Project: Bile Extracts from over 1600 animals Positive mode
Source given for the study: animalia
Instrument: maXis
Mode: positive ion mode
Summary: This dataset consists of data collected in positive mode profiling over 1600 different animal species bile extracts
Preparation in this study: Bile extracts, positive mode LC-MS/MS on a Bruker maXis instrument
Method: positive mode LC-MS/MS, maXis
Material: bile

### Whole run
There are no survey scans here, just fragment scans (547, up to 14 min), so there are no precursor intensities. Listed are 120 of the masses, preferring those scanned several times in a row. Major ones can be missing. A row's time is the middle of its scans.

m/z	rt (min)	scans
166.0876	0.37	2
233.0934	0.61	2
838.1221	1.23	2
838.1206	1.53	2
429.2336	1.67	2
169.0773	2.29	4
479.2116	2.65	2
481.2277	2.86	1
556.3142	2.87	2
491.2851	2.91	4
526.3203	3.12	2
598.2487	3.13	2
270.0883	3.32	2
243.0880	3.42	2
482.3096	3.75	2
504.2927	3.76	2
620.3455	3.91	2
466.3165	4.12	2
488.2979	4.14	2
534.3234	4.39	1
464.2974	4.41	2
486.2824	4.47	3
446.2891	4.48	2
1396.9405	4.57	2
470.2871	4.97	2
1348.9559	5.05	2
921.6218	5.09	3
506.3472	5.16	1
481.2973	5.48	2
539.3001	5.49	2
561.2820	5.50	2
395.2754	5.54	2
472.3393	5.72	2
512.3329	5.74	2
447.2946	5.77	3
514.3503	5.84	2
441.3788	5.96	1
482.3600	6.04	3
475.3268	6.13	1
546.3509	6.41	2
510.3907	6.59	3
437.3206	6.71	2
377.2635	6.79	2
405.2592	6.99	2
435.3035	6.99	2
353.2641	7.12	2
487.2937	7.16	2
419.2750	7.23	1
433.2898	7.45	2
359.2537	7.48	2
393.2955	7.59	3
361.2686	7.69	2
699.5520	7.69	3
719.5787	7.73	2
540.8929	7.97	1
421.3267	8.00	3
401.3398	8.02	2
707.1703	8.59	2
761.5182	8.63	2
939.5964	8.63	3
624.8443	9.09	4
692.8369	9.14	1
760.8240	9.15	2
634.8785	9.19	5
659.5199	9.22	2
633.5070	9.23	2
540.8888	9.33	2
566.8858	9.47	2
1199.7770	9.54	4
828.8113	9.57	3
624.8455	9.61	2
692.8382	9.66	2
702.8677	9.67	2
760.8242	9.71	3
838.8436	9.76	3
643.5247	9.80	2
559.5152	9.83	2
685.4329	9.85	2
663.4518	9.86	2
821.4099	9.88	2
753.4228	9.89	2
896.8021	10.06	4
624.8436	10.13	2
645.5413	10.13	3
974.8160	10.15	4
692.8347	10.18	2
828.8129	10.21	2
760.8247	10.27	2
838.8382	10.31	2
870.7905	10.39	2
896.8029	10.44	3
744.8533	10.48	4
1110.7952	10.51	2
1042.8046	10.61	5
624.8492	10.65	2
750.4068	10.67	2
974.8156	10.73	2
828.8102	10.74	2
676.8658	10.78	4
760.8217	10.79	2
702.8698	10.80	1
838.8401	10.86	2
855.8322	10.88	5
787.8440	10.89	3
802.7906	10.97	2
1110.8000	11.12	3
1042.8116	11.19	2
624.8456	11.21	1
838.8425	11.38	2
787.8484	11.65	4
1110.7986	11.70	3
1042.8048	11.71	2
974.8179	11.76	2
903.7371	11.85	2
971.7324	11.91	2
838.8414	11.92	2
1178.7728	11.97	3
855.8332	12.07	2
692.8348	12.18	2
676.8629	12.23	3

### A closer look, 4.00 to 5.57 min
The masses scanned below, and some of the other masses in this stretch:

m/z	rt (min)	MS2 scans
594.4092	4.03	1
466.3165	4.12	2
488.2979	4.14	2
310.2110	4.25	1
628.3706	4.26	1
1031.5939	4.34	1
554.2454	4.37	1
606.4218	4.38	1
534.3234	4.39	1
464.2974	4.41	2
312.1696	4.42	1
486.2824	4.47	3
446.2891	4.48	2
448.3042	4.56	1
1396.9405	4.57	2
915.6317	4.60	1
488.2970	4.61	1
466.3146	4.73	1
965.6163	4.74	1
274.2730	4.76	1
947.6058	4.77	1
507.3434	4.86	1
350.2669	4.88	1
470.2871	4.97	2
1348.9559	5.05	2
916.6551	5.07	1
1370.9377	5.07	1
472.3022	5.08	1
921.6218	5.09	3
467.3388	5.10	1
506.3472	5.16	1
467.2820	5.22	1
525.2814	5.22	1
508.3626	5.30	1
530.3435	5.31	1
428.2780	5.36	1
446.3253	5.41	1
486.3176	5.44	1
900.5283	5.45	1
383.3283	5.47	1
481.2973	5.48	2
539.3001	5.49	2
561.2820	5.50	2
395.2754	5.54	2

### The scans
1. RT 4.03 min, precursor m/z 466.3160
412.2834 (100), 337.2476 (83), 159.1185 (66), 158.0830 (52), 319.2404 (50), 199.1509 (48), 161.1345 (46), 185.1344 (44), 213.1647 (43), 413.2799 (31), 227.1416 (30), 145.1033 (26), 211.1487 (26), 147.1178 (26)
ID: Ion formula C26H44NO6+; adduct and structure open.
Annotated peaks:
- 145.1033 C11H13+
- 147.1178 C11H15+
- 158.0830 C7H12NO3+
- 159.1185 C12H15+
- 161.1345 C12H17+
- 185.1344 C14H17+
- 199.1509 C15H19+
- 211.1487 C16H19+
- 213.1647 C16H21+

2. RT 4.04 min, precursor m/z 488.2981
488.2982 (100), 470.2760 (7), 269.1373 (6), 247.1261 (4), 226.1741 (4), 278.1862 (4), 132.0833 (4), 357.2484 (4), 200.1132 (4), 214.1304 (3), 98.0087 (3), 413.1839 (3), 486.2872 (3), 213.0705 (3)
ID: Ion formula C26H43NNaO6+; adduct and structure open. This scan alone may not settle the call.

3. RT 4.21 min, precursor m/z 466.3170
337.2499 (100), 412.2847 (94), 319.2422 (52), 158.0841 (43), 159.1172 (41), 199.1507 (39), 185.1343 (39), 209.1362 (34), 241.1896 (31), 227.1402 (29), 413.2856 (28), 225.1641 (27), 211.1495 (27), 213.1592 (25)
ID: Ion formula C26H44NO6+; adduct and structure open.
Annotated peaks:
- 159.1172 C12H15+
- 185.1343 C14H17+
- 199.1507 C15H19+
- 211.1495 C16H19+
- 225.1641 C17H21+
- 319.2422 C24H31+
- 412.2847 C26H38NO3+ (loss of 3 H2O)

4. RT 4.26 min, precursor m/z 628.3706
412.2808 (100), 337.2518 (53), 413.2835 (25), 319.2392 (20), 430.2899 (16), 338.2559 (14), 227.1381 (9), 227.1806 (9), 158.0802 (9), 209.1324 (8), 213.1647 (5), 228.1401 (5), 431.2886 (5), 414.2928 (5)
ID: Ion C32H54NO11+, likely [M+H]+ of C32H53NO11; structure open.
Possible structures for C32H53NO11 [M+H]+ (probability):
- 0.18 CC(CCC(=O)NCC(=O)O)C1CCC2C3C(O)CC4CC(OC5OC(CO)C(O)C(O)C5O)CCC4(C)C3CC(O)C12C (in silico)
- 0.82 something else
Annotated peaks:
- 209.1324 C16H17+
- 213.1647 C16H21+
- 227.1806 C17H23+
- 228.1401 C15H18NO+
- 337.2518 C24H33O+

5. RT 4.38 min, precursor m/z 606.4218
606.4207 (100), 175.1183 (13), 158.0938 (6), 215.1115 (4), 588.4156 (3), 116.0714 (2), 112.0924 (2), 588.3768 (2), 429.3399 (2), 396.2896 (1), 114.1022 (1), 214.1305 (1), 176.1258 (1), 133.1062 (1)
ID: Ion C32H56N5O6+, likely [M+H]+ of C32H55N5O6; structure open.
Possible structures for C32H55N5O6 [M+H]+ (probability):
- 0.19 CC(CCC(=O)NCC(=O)NC(CCCNC(=N)N)C(=O)O)C1CCC2C3CCC4CC(O)CCC4(C)C3CC(O)C12C (in silico)
- 0.81 something else
Annotated peaks:
- 114.1022 C5H12N3+
- 116.0714 C5H10NO2+
- 158.0938 C6H12N3O2+
- 175.1183 C6H15N4O2+
- 214.1305 C8H16N5O2+
- 429.3399 C28H45O3+
- 588.4156 C32H54N5O5+ (loss of H2O)
- 606.4207 precursor

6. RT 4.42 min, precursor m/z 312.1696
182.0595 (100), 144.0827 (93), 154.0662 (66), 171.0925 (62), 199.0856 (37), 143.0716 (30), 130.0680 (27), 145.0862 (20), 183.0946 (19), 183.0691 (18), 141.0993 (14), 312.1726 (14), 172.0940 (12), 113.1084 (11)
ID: Ion formula C18H22N3O2+; adduct and structure open.
Annotated peaks:
- 113.1084 C6H13N2+
- 144.0827 C10H10N+
- 154.0662 C11H8N+
- 171.0925 C11H11N2+
- 182.0595 C12H8NO+
- 312.1726 precursor

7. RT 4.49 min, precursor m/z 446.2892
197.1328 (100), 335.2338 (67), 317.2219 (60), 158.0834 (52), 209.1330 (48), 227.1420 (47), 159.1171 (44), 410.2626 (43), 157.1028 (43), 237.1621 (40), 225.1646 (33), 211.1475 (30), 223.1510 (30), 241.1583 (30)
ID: Ion formula C26H40NO5+; adduct and structure open. Class: Steroids and steroid derivatives.
Annotated peaks:
- 157.1028 C12H13+
- 158.0834 C7H12NO3+
- 159.1171 C12H15+
- 197.1328 C15H17+
- 209.1330 C16H17+
- 211.1475 C16H19+
- 223.1510 C17H19+
- 225.1646 C17H21+
- 241.1583 C17H21O+

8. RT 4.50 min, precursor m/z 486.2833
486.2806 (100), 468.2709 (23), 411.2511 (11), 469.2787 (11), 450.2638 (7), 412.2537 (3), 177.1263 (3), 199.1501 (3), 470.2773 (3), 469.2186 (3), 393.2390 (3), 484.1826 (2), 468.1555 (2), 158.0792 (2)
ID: Ion C26H41NNaO6+, likely [M+Na]+ of C26H41NO6; structure open.
Possible structures for C26H41NO6 [M+Na]+ (probability):
- 0.36 7-oxo-glycodeoxycholate, CC(CCC(=O)NCC(=O)O)C1CCC2C3C(=O)CC4CC(O)CCC4(C)C3CC(O)C12C
- 0.64 something else
Annotated peaks:
- 158.0792 C5H13NNaO3+
- 177.1263 C10H18NaO+
- 199.1501 C15H19+
- 393.2390 C24H34NaO3+ (loss of C2H7NO3)
- 411.2511 C24H36NaO4+ (loss of C2H5NO2)
- 468.2709 C26H39NNaO5+ (loss of H2O)
- 486.2806 precursor

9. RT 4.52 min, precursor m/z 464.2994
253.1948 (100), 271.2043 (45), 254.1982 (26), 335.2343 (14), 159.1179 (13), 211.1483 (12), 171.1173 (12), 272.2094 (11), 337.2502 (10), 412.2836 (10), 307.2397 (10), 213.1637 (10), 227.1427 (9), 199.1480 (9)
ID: Appears at about the same time as scan 8, and the two masses fit one molecule, C26H41NO6, as [M+Na]+ there and [M+H]+ here. So this ion is probably C26H42NO6+.
Possible structures for C26H41NO6 [M+H]+ (probability):
- 0.44 7-oxo-glycodeoxycholate, CC(CCC(=O)NCC(=O)O)C1CCC2C3C(=O)CC4CC(O)CCC4(C)C3CC(O)C12C
- 0.56 something else
Annotated peaks:
- 159.1179 C12H15+
- 171.1173 C13H15+
- 199.1480 C15H19+
- 211.1483 C16H19+
- 213.1637 C16H21+
- 227.1427 C16H19O+
- 253.1948 C19H25+

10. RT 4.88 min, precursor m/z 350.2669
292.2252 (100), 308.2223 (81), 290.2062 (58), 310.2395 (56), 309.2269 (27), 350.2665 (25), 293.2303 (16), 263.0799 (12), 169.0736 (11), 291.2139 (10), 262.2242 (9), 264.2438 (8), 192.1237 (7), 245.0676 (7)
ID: Ion formula probably C21H36NO3+. This scan alone may not settle the call.

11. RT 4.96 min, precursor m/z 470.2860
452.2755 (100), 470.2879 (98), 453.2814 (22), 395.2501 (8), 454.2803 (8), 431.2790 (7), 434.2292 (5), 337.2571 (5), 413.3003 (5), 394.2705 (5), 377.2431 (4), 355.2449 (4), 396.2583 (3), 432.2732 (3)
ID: Ion formula probably C26H41NNaO5+. This scan alone may not settle the call.
Annotated peaks:
- 337.2571 C24H33O+
- 452.2755 C26H39NNaO4+ (loss of H2O)
- 470.2879 precursor

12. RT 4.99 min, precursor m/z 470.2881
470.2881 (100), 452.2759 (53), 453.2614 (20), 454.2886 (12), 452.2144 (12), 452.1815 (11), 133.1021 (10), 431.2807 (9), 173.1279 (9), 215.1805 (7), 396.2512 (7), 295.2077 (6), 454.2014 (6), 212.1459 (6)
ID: Ion formula probably C26H41NNaO5+. This scan alone may not settle the call.
Annotated peaks:
- 133.1021 C10H13+
- 212.1459 C15H18N+
- 215.1805 C16H23+
- 396.2512 C23H35NNaO3+ (loss of C3H6O2)
- 452.2759 C26H39NNaO4+ (loss of H2O)
- 453.2614 C26H38NaO5+ (loss of NH3)
- 470.2881 precursor

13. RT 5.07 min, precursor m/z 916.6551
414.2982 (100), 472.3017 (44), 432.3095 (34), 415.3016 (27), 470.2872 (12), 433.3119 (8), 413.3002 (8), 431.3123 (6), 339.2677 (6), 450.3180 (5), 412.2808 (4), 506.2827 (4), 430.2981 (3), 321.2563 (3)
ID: Ion formula probably C52H90N3O10+. This ion alone may not settle the call.
Annotated peaks:
- 414.2982 C21H40N3O5+

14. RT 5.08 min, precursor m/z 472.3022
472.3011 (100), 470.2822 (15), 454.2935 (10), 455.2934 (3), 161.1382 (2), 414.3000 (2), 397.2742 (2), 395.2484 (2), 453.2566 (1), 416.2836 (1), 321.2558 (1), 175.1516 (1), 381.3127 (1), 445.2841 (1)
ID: Ion formula probably C26H43NNaO5+.

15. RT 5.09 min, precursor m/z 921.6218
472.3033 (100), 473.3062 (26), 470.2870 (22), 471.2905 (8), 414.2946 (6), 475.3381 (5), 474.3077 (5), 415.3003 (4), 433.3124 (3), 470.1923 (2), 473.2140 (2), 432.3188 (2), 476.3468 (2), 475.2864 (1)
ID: Ion formula C52H86N2NaO10+; adduct and structure open. Class: Steroids and steroid derivatives.

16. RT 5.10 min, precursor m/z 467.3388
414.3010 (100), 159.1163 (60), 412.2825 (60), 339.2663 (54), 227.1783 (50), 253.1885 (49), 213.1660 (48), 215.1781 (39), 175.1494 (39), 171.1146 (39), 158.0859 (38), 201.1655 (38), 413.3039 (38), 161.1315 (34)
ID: Ion formula C27H47O6+; adduct and structure open. This scan alone may not settle the call.

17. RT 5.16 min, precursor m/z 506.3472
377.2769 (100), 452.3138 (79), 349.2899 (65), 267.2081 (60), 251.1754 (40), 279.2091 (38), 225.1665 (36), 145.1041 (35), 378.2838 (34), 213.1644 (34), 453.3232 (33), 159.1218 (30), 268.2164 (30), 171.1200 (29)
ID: Ion formula probably C29H48NO6+.
Annotated peaks:
- 213.1644 C16H21+
- 225.1665 C17H21+
- 349.2899 C26H37+
- 453.3232 C26H45O6+ (loss of C3H3N)

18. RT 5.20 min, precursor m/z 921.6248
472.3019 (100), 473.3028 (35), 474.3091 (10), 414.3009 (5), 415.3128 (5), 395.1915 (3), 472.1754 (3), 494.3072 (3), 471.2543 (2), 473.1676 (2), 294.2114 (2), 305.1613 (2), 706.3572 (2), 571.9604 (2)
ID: Ion formula C52H86N2NaO10+; adduct and structure open. Class: Steroids and steroid derivatives.

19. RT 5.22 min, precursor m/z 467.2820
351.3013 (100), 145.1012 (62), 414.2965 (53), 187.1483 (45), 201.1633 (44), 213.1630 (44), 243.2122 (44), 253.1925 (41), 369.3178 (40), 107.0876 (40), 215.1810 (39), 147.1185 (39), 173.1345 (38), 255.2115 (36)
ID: Ion formula probably C26H43O5S+. This scan alone may not settle the call.
Annotated peaks:
- 107.0876 C8H11+
- 145.1012 C11H13+
- 147.1185 C11H15+
- 173.1345 C13H17+
- 187.1483 C14H19+
- 201.1633 C15H21+
- 213.1630 C16H21+
- 215.1810 C16H23+
- 243.2122 C18H27+
- 255.2115 C19H27+
- 369.3178 C26H41O+ (loss of H2O4S)

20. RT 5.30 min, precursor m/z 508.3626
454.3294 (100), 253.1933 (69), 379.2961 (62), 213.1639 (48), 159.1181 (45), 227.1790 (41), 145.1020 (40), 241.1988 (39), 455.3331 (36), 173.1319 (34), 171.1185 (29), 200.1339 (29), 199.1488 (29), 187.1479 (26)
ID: Ion C29H50NO6+, likely [M+H]+ of C29H49NO6; structure open.
Possible structures for C29H49NO6 [M+H]+ (probability):
- 0.16 CC(CCCC(C)C1CCC2C3C(O)CC4CC(O)CCC4(C)C3CC(O)C12C)C(=O)NCC(=O)O (in silico)
- 0.84 something else
Annotated peaks:
- 145.1020 C11H13+
- 159.1181 C12H15+
- 171.1185 C13H15+
- 173.1319 C13H17+
- 187.1479 C14H19+
- 199.1488 C15H19+
- 213.1639 C16H21+
- 227.1790 C17H23+
- 241.1988 C18H25+

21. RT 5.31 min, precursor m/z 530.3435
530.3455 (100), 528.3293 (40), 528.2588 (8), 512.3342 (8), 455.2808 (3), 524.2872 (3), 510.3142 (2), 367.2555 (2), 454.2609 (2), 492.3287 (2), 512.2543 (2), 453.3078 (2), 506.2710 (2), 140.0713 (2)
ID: Comes out with scan 20, and together they fit one molecule, C29H49NO6, as [M+H]+ there and [M+Na]+ here. The ion is then C29H49NNaO6+.

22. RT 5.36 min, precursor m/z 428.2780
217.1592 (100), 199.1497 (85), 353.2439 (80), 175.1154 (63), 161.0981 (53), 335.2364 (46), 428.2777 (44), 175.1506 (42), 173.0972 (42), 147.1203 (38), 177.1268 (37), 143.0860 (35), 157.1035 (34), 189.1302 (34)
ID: Ion formula C26H38NO4+; adduct and structure open.
Possible structures (probability):
- 0.09 CC(CCC(=O)NCC(=O)O)C1CCC2C3C=CC4=CC(=O)CCC4(C)C3CCC12C as [M+H]+ (in silico)
- 0.03 CC(CCC(=O)NCC(=O)O)C1CCC2C3C(O)C(O)C4CC(=O)CCC4(C)C3CCC12C as [M+H-2H2O]+ (in silico)
- 0.88 something else
Annotated peaks:
- 143.0860 C11H11+
- 157.1035 C12H13+
- 161.0981 C11H13O+
- 173.0972 C12H13O+
- 175.1506 C13H19+
- 177.1268 C12H17O+
- 189.1302 C13H17O+
- 199.1497 C15H19+
- 217.1592 C15H21O+
- 335.2364 C24H31O+ (loss of C2H7NO3)
- 428.2777 precursor

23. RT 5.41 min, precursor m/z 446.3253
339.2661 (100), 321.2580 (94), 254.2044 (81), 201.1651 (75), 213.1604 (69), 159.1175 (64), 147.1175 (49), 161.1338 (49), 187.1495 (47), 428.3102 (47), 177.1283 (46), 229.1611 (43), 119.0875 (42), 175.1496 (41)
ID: Ion formula C27H44NO4+; adduct and structure open. Class: Steroids and steroid derivatives.
Annotated peaks:
- 119.0875 C9H11+
- 147.1175 C11H15+
- 159.1175 C12H15+
- 161.1338 C12H17+
- 175.1496 C13H19+
- 177.1283 C12H17O+
- 187.1495 C14H19+
- 201.1651 C15H21+
- 229.1611 C16H21O+
- 321.2580 C24H33+

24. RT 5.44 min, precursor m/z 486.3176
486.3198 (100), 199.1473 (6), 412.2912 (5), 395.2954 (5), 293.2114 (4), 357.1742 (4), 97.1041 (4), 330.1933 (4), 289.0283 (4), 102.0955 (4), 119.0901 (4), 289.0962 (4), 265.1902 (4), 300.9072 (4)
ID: Ion formula probably C22H49NO8P+. This ion alone may not settle the call.

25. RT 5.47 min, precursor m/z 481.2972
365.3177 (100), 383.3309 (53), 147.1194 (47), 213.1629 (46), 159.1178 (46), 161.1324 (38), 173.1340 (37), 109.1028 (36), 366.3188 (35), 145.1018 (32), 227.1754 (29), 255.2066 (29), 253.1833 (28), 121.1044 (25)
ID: Ion C27H45O5S+, likely [M+H-2H2O]+ of C27H48O7S; structure open.
Annotated peaks:
- 109.1028 C8H13+
- 145.1018 C11H13+
- 159.1178 C12H15+
- 161.1324 C12H17+
- 173.1340 C13H17+
- 213.1629 C16H21+
- 253.1833 C15H25O3+
- 383.3309 C27H43O+ (loss of H2O4S)

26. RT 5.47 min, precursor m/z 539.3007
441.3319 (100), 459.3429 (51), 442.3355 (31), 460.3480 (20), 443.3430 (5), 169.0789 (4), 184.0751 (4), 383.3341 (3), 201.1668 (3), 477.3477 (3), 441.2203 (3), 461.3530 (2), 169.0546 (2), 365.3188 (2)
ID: Ion C27H48NaO7S+, likely [M+Na]+ of C27H48O7S; structure open.

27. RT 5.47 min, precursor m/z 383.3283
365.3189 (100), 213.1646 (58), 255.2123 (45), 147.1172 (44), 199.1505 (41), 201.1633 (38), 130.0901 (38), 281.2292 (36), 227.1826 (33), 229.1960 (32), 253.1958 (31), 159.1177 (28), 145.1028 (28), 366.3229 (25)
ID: Mass differences fit H2O to 365.3189. Candidate ion formulas, none certain: C27H43O+ 0.81; C22H43N2O3+ 0.12. Under C27H43O+: fragment formulas: 365.3189 C27H41+, 281.2292 C21H29+, 255.2123 C19H27+, 253.1958 C19H25+, 229.1960 C17H25+, 227.1826 C17H23+, 213.1646 C16H21+, 201.1633 C15H21+, 199.1505 C15H19+, 159.1177 C12H15+, 147.1172 C11H15+, 145.1028 C11H13+. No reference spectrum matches.

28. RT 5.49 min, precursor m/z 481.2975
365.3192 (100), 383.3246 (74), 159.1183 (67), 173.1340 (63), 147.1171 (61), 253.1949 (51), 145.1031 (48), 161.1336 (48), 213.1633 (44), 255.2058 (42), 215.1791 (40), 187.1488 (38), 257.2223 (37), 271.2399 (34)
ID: Ion formula C27H45O5S+; adduct and structure open. Class: Steroids and steroid derivatives.
Annotated peaks:
- 145.1031 C11H13+
- 147.1171 C11H15+
- 159.1183 C12H15+
- 161.1336 C12H17+
- 173.1340 C13H17+
- 187.1488 C14H19+
- 213.1633 C16H21+
- 215.1791 C16H23+
- 253.1949 C19H25+

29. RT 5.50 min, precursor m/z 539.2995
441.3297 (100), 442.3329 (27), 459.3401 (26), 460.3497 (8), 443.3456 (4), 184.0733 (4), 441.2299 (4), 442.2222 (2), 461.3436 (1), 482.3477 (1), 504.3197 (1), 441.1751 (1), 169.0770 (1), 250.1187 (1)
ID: Ion formula probably C27H48NaO7S+. This scan alone may not settle the call.

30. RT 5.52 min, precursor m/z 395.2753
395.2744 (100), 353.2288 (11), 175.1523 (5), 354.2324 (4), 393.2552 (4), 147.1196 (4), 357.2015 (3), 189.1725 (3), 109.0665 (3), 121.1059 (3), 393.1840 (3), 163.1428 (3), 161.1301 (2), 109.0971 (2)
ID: Mass differences fit C3H6 to 353.2288. By mass alone: 109.0665 C7H9O+. Formula: undetermined. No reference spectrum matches.

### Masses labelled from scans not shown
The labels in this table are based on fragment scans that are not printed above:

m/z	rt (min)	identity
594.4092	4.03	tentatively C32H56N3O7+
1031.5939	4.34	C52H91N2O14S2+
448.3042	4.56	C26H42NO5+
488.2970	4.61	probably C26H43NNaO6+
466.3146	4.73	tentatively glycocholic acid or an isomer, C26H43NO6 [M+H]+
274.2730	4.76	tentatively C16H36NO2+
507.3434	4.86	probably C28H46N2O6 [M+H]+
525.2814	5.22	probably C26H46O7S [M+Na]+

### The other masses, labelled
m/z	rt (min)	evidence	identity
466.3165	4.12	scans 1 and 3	C26H44NO6+
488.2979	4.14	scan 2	probably C26H43NNaO6+
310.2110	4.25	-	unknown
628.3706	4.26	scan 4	probably C32H53NO11 [M+H]+
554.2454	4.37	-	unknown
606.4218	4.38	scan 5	probably C32H55N5O6 [M+H]+
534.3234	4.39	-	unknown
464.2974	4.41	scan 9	probably C26H41NO6 [M+H]+
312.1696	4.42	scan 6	C18H22N3O2+
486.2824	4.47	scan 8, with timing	probably [M+Na]+ of the molecule that gives 464.2974 (C26H41NO6)
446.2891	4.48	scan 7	C26H40NO5+
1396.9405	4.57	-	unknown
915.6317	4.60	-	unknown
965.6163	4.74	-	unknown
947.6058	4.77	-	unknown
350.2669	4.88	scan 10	tentatively C21H36NO3+
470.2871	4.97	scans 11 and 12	tentatively C26H41NNaO5+
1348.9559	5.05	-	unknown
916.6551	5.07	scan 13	tentatively C52H90N3O10+
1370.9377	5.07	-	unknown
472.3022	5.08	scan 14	tentatively C26H43NNaO5+
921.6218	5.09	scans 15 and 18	C52H86N2NaO10+
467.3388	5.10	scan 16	probably C27H47O6+
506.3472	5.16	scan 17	tentatively C29H48NO6+
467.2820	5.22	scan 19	tentatively C26H43O5S+
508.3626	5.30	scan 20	probably C29H49NO6 [M+H]+
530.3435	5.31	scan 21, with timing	probably [M+Na]+ of the molecule that gives 508.3626 (C29H49NO6)
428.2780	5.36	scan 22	C26H38NO4+
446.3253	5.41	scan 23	C27H44NO4+
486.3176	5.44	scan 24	tentatively C22H49NO8P+
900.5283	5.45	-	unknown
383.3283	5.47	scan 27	unknown
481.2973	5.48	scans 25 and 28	probably C27H48O7S [M+H-2H2O]+
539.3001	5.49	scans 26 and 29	probably C27H48O7S [M+Na]+
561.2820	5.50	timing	probably [M+2Na-H]+ of the molecule that gives 539.3001 (C27H48O7S)
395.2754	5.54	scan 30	unknown

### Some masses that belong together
- At 4.41 min, 2 masses probably come from one molecule, C26H41NO6: 464.2974 [M+H]+ and 486.2824 [M+Na]+.
- At 5.30 min, 2 masses probably come from one molecule, C29H49NO6: 508.3626 [M+H]+ and 530.3435 [M+Na]+.
- At 5.49 min, 2 masses probably come from one molecule, C27H48O7S: 539.3001 [M+Na]+ and 561.2820 [M+2Na-H]+.